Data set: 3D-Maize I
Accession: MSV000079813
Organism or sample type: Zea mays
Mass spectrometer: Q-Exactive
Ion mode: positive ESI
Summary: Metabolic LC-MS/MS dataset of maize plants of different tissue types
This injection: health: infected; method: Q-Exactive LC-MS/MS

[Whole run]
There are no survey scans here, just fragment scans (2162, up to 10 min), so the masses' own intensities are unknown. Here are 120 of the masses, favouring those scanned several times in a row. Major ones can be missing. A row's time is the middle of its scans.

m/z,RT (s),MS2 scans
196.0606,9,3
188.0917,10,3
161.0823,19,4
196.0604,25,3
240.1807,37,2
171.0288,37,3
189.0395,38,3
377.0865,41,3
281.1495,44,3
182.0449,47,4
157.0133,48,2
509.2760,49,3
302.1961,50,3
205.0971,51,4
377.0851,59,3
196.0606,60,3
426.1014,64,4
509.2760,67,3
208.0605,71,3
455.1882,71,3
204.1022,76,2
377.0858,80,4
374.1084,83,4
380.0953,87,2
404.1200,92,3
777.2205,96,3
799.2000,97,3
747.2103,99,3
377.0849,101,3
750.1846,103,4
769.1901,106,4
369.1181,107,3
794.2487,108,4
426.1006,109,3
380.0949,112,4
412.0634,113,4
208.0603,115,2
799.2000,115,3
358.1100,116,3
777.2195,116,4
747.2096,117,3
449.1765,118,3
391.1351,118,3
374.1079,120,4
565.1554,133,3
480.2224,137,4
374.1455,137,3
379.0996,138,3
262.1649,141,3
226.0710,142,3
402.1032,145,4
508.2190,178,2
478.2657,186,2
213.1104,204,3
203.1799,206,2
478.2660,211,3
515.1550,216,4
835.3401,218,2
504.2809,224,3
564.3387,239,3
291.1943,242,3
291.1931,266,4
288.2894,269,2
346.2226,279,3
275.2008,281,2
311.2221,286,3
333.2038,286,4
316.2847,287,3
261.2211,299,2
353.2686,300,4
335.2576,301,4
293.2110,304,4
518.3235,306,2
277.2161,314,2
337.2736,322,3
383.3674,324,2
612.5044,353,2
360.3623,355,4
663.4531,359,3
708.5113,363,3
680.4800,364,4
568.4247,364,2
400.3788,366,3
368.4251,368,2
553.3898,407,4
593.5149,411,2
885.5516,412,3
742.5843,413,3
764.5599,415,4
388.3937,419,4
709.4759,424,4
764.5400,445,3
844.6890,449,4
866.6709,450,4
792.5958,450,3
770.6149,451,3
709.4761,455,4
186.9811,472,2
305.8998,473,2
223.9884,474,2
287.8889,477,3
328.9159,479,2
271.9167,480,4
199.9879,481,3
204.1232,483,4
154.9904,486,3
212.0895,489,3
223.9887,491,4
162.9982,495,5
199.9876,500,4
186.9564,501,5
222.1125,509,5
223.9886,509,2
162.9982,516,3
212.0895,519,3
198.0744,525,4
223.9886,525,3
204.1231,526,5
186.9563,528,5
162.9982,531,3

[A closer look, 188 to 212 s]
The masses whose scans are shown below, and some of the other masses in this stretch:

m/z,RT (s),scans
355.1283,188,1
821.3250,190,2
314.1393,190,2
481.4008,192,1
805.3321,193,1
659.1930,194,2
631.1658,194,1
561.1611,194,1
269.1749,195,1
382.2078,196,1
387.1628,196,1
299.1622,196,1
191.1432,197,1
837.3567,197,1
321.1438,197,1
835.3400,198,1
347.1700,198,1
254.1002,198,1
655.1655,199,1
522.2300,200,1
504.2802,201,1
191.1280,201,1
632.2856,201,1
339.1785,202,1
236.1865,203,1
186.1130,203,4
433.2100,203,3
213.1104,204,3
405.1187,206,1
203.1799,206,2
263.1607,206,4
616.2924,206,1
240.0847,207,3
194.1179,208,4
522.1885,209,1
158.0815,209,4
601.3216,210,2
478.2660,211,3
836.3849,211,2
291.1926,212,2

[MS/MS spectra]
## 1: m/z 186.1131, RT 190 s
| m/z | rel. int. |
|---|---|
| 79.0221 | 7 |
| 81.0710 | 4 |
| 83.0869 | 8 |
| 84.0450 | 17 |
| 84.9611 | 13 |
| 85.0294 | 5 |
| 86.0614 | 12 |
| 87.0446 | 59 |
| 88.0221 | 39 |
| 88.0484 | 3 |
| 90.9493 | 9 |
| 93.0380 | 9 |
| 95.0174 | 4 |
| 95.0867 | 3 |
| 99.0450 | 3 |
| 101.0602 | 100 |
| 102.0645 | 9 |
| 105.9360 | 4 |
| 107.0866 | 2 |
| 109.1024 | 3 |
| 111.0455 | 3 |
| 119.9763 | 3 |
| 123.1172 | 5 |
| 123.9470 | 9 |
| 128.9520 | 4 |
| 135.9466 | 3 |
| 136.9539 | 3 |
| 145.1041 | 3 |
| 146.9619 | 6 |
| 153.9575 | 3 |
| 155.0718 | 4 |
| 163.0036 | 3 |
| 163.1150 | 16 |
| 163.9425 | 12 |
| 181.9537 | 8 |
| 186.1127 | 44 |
Tentative composition C9H16NO3+. Confidence 0.78.
Fragment ions:
  186.1127 = C9H16NO3+ precursor
  101.0602 = C5H9O2+ (loss of C4H7NO)
  87.0446 = C4H7O2+ (loss of C5H9NO)
  85.0294 = C4H5O2+
  84.0450 = C4H6NO+
  81.0710 = C6H9+

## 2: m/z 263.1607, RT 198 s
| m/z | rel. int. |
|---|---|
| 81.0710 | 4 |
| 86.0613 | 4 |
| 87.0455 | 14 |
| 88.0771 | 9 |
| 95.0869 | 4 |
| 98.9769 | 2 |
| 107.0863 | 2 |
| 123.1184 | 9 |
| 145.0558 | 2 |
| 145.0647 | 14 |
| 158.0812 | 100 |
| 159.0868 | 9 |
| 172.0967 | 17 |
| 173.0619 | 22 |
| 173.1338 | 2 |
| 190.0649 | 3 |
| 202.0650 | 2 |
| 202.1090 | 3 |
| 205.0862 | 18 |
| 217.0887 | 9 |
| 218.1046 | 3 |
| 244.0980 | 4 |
Neutral losses: C3H9NO2 to 172.0967. Fragments with one fitting formula: 158.0812 C7H12NO3+. Formula candidates: C11H23N2O5+ 0.09.

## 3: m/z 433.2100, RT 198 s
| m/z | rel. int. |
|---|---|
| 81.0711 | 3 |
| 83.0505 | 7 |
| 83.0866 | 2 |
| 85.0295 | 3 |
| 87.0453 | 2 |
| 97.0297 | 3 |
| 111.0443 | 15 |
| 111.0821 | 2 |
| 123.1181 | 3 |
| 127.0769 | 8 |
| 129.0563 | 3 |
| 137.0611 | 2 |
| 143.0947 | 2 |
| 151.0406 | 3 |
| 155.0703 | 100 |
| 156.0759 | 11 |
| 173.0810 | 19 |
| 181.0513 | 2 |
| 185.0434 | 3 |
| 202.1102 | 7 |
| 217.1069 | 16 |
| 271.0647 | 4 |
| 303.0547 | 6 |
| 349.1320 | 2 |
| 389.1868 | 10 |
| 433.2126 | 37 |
Fragments with one fitting formula: 155.0703 C8H11O3+, 111.0443 C6H7O2+.

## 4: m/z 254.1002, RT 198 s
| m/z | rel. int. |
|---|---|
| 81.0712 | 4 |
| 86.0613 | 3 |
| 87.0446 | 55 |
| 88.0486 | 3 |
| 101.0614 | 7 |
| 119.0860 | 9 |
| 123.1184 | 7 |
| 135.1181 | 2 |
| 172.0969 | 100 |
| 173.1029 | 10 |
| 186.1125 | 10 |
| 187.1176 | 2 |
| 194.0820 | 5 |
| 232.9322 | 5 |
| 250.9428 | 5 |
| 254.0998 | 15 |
[M+Na]+ of C10H17NO5; best candidate, uncertain: 2-[acetyl(2-acetyloxyethyl)amino]ethyl acetate, CC(=O)OCCN(CCOC(C)=O)C(C)=O. Confidence 0.63.
Possible structures for C10H17NO5 [M+Na]+ (probability):
  2-[acetyl(2-acetyloxyethyl)amino]ethyl acetate, CC(=O)OCCN(CCOC(C)=O)C(C)=O, p=0.63
  other, p=0.37
Fragment ions:
  254.0998 = C10H17NNaO5+ precursor
  194.0820 = C10H12NO3+
  186.1125 = C9H16NO3+ (loss of CHNaO2)
  172.0969 = C8H14NO3+ (loss of C2H3NaO2)
  119.0860 = C9H11+
  87.0446 = C4H7O2+

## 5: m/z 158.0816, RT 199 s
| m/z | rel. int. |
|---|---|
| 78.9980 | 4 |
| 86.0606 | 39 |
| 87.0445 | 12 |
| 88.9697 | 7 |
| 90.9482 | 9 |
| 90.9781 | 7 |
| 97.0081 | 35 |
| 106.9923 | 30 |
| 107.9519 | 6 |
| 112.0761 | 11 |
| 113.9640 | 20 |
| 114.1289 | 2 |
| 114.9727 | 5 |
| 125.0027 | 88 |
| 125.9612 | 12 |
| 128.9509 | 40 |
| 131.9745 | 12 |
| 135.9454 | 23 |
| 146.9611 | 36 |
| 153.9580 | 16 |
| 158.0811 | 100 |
Tentative composition C7H12NO3+. This ion alone may not settle the call. Much of the strong signal is not assigned to this ion.

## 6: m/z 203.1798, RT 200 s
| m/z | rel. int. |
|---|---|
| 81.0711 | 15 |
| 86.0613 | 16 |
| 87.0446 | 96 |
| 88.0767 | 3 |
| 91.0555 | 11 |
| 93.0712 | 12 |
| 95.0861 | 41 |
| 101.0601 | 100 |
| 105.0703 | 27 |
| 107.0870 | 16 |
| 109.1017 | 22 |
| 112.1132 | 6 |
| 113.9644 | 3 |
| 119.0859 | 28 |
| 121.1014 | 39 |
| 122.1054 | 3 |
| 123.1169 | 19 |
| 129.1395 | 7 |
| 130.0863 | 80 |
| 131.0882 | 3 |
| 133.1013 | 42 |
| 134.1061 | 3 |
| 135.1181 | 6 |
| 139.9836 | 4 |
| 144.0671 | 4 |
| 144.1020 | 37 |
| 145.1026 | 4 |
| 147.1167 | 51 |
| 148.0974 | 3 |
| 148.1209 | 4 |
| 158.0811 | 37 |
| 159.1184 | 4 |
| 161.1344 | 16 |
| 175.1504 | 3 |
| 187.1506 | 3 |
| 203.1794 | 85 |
The ion is C15H23+.

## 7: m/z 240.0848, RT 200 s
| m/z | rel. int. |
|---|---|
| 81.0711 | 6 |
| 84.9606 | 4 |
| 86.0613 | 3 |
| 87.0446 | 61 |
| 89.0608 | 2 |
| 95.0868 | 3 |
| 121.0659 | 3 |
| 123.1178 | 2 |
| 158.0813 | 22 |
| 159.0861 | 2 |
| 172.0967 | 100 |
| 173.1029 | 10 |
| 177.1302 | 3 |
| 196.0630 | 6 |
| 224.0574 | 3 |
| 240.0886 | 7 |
Likely formula C9H15NO5 ([M+Na]+, ion C9H15NNaO5+). This ion alone may not settle the call. Confidence 0.80.
Fragment ions:
  172.0967 = C8H14NO3+ (loss of CHNaO2)
  158.0813 = C7H12NO3+ (loss of C2H3NaO2)
  87.0446 = C4H7O2+

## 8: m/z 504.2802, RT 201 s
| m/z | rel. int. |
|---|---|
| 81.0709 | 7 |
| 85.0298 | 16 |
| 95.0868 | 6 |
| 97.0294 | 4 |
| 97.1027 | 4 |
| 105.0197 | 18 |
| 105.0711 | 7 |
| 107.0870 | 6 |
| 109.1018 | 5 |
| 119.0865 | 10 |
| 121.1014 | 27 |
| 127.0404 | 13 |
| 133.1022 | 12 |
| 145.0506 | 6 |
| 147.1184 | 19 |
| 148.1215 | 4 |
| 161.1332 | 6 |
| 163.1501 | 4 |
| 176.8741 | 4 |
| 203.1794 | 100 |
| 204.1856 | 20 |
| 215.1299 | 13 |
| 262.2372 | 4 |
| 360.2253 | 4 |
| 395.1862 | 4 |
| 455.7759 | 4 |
Tentative composition C24H42NO10+. This spectrum alone may not be enough to confirm it. Confidence 0.58.
Fragment ions:
  203.1794 = C15H23+
  161.1332 = C12H17+
  145.0506 = C6H9O4+
  133.1022 = C10H13+
  121.1014 = C9H13+
  119.0865 = C9H11+
  109.1018 = C8H13+
  97.0294 = C5H5O2+
  81.0709 = C6H9+

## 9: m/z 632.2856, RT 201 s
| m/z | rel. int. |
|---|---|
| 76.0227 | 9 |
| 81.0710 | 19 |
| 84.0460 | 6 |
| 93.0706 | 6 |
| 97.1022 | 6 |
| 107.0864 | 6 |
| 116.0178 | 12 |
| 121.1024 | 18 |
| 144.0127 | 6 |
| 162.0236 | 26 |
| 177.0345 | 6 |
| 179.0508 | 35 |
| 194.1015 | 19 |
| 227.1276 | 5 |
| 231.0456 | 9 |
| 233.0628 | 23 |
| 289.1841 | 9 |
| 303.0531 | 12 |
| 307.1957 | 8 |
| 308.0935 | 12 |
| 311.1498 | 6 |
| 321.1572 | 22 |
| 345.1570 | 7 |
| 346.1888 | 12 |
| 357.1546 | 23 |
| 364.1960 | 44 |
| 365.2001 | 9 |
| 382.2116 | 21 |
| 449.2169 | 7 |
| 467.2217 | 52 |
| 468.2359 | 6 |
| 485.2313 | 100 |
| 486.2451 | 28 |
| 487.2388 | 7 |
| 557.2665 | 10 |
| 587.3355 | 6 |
Fragments with one fitting formula: 107.0864 C8H11+, 93.0706 C7H9+.

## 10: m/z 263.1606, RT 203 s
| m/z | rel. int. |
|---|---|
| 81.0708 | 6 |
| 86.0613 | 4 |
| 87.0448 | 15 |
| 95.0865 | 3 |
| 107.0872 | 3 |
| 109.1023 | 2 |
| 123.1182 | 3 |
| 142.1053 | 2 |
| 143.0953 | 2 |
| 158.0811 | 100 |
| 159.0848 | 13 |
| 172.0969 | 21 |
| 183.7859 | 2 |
Tentative composition C11H23N2O5+. Confidence 0.80.
Possible structures (probability):
  NCCOCCOCCNC(=O)CCCC(=O)O as [M+H]+, p=0.06
  2-(butanoylamino)-5-ethoxy-5-oxopentanoic acid, CCCC(=O)NC(CCC(=O)OCC)C(=O)O as [M+NH4]+, p=0.06
  other, p=0.88
Fragment ions:
  172.0969 = C8H14NO3+ (loss of C3H9NO2)
  158.0811 = C7H12NO3+
  87.0448 = C4H7O2+
  81.0708 = C6H9+

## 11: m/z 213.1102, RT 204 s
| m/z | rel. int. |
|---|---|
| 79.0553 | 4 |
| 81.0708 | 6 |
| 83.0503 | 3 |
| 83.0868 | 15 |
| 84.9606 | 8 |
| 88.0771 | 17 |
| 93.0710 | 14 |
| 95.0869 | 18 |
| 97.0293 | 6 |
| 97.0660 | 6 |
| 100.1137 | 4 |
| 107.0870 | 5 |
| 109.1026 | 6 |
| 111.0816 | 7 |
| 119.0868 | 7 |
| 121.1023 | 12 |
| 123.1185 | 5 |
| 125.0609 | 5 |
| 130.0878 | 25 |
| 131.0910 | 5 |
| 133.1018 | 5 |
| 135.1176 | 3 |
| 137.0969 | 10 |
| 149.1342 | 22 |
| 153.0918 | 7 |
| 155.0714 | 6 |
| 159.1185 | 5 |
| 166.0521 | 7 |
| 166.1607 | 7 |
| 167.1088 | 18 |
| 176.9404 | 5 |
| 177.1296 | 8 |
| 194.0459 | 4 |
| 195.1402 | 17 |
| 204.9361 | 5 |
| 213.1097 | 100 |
Tentative composition C9H18NaO4+. This ion alone may not settle the call.

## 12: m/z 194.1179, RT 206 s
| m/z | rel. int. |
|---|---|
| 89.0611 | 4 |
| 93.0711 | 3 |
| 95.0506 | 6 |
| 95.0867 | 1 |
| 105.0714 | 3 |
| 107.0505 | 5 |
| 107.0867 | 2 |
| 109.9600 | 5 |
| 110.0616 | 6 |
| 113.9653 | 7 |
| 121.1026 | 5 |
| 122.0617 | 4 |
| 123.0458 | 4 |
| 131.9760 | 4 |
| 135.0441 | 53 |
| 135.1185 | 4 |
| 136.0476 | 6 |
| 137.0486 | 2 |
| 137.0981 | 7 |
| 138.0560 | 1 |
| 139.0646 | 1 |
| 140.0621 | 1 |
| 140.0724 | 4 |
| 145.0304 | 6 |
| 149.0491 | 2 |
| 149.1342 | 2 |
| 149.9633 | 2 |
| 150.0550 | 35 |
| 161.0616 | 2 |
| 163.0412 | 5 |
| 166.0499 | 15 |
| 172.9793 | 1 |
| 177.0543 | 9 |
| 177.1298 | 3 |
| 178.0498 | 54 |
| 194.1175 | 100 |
The ion is C11H16NO2+. A better scan would help confirm this.

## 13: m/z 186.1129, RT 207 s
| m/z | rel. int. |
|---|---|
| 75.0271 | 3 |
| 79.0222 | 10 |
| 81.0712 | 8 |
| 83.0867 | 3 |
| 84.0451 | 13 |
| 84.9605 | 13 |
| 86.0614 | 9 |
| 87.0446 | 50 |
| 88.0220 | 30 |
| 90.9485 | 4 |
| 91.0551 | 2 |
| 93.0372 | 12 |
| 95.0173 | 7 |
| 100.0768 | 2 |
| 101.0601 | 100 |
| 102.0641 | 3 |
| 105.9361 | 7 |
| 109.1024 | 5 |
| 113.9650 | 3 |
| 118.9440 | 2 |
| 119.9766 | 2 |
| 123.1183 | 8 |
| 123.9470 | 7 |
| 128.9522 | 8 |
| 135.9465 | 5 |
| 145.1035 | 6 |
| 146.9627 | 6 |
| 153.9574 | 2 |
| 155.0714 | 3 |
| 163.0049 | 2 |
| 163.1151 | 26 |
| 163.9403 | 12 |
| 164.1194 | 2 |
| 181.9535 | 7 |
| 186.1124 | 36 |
Tentative composition C9H16NO3+. Confidence 0.78.
Fragment ions:
  186.1124 = C9H16NO3+ precursor
  101.0601 = C5H9O2+ (loss of C4H7NO)
  87.0446 = C4H7O2+ (loss of C5H9NO)
  84.0451 = C4H6NO+

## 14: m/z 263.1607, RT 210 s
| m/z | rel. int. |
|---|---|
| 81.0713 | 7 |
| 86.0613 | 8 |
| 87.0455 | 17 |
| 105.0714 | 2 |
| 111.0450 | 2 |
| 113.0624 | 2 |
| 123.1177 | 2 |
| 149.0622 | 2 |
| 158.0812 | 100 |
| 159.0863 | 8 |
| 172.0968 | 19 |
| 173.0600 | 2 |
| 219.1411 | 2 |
Tentative composition C14H24NaO3+. This spectrum alone may not be enough to confirm it. Much of the strong signal is not assigned to this ion.

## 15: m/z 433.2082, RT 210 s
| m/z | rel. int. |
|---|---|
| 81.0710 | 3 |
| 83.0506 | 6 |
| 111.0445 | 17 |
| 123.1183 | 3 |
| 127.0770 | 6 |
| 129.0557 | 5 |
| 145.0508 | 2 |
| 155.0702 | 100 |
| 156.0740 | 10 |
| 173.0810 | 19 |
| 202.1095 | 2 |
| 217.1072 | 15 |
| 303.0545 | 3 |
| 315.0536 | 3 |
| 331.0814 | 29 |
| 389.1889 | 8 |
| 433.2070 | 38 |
Likely formula C20H32O10 ([M+H]+, ion C20H33O10+). A better scan would help confirm this. Confidence 0.75.
Possible structures for C20H32O10 [M+H]+ (probability):
  1,4,7,14,17,20-hexaoxacyclohexacosane-8,13,21,26-tetrone, O=C1CCCCC(=O)OCCOCCOC(=O)CCCCC(=O)OCCOCCO1, p=0.46
  other, p=0.54
Fragment ions:
  433.2070 = C20H33O10+ precursor
  217.1072 = C10H17O5+
  173.0810 = C8H13O4+
  155.0702 = C8H11O3+
  129.0557 = C6H9O3+
  111.0445 = C6H7O2+

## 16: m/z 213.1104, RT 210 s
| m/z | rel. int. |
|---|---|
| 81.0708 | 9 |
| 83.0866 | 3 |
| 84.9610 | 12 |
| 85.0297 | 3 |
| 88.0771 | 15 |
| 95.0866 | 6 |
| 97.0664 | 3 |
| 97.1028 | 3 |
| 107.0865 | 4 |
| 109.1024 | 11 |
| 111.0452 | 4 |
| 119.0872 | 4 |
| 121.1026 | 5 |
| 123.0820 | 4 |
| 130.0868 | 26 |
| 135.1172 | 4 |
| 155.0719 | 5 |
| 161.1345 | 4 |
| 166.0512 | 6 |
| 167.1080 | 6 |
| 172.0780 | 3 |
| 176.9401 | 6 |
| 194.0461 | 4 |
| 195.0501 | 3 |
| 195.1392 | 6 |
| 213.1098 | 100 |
Tentative composition C9H18NaO4+. This ion alone may not settle the call.

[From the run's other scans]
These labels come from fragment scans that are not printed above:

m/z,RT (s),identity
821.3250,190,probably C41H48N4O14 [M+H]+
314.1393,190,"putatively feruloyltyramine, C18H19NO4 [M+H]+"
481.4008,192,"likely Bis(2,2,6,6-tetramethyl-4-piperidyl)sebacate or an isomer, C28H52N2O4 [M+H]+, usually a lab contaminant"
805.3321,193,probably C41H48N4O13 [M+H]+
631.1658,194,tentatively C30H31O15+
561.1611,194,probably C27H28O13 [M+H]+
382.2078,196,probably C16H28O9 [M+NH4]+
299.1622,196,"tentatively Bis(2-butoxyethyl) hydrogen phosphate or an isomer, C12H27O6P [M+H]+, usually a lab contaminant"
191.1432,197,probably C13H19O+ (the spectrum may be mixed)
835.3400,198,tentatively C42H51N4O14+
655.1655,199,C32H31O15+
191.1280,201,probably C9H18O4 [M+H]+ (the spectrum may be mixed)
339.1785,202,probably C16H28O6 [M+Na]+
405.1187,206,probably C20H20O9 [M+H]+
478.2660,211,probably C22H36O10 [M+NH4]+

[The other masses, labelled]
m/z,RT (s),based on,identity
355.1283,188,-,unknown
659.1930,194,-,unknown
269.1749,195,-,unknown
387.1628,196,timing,probably [M+Na]+ of the molecule that gives 382.2078 (C16H28O9)
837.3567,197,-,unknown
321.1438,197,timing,"probably [M+Na]+ of the molecule that gives 299.1622 (tentatively Bis(2-butoxyethyl) hydrogen phosphate or an isomer), usually a lab contaminant"
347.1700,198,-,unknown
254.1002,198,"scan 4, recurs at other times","tentatively 2-[acetyl(2-acetyloxyethyl)amino]ethyl acetate, C10H17NO5 [M+Na]+, usually a lab contaminant (perhaps background, or a peak's tail)"
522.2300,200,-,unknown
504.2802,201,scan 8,tentatively C24H42NO10+
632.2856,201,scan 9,unknown
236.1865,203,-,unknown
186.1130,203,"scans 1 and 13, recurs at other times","tentatively C9H16NO3+ (perhaps background, or a peak's tail)"
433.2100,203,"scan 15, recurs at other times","probably C20H32O10 [M+H]+ (perhaps background, or a peak's tail)"
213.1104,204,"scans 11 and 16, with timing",probably [M+Na]+ of the molecule that gives 191.1280 (C9H18O4)
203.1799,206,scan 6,probably C15H23+
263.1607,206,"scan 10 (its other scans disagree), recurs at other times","tentatively C11H23N2O5+ (perhaps background, or a peak's tail)"
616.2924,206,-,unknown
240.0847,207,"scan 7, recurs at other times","probably C9H15NO5 [M+Na]+ (perhaps background, or a peak's tail)"
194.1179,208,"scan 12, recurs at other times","probably C11H16NO2+ (perhaps background, or a peak's tail)"
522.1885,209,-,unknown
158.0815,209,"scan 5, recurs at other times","tentatively C7H12NO3+ (the spectrum may be mixed) (perhaps background, or a peak's tail)"
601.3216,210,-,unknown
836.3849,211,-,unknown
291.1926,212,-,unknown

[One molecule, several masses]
- At 196 s, 2 masses probably come from one molecule, C16H28O9: 382.2078 [M+NH4]+ and 387.1628 [M+Na]+.
- At 196 s, 2 masses probably come from one molecule, tentatively Bis(2-butoxyethyl) hydrogen phosphate or an isomer (C12H27O6P), usually a lab contaminant: 299.1622 [M+H]+ and 321.1438 [M+Na]+.
- At 201 s, 2 masses probably come from one molecule, C9H18O4: 191.1280 [M+H]+ and 213.1104 [M+Na]+.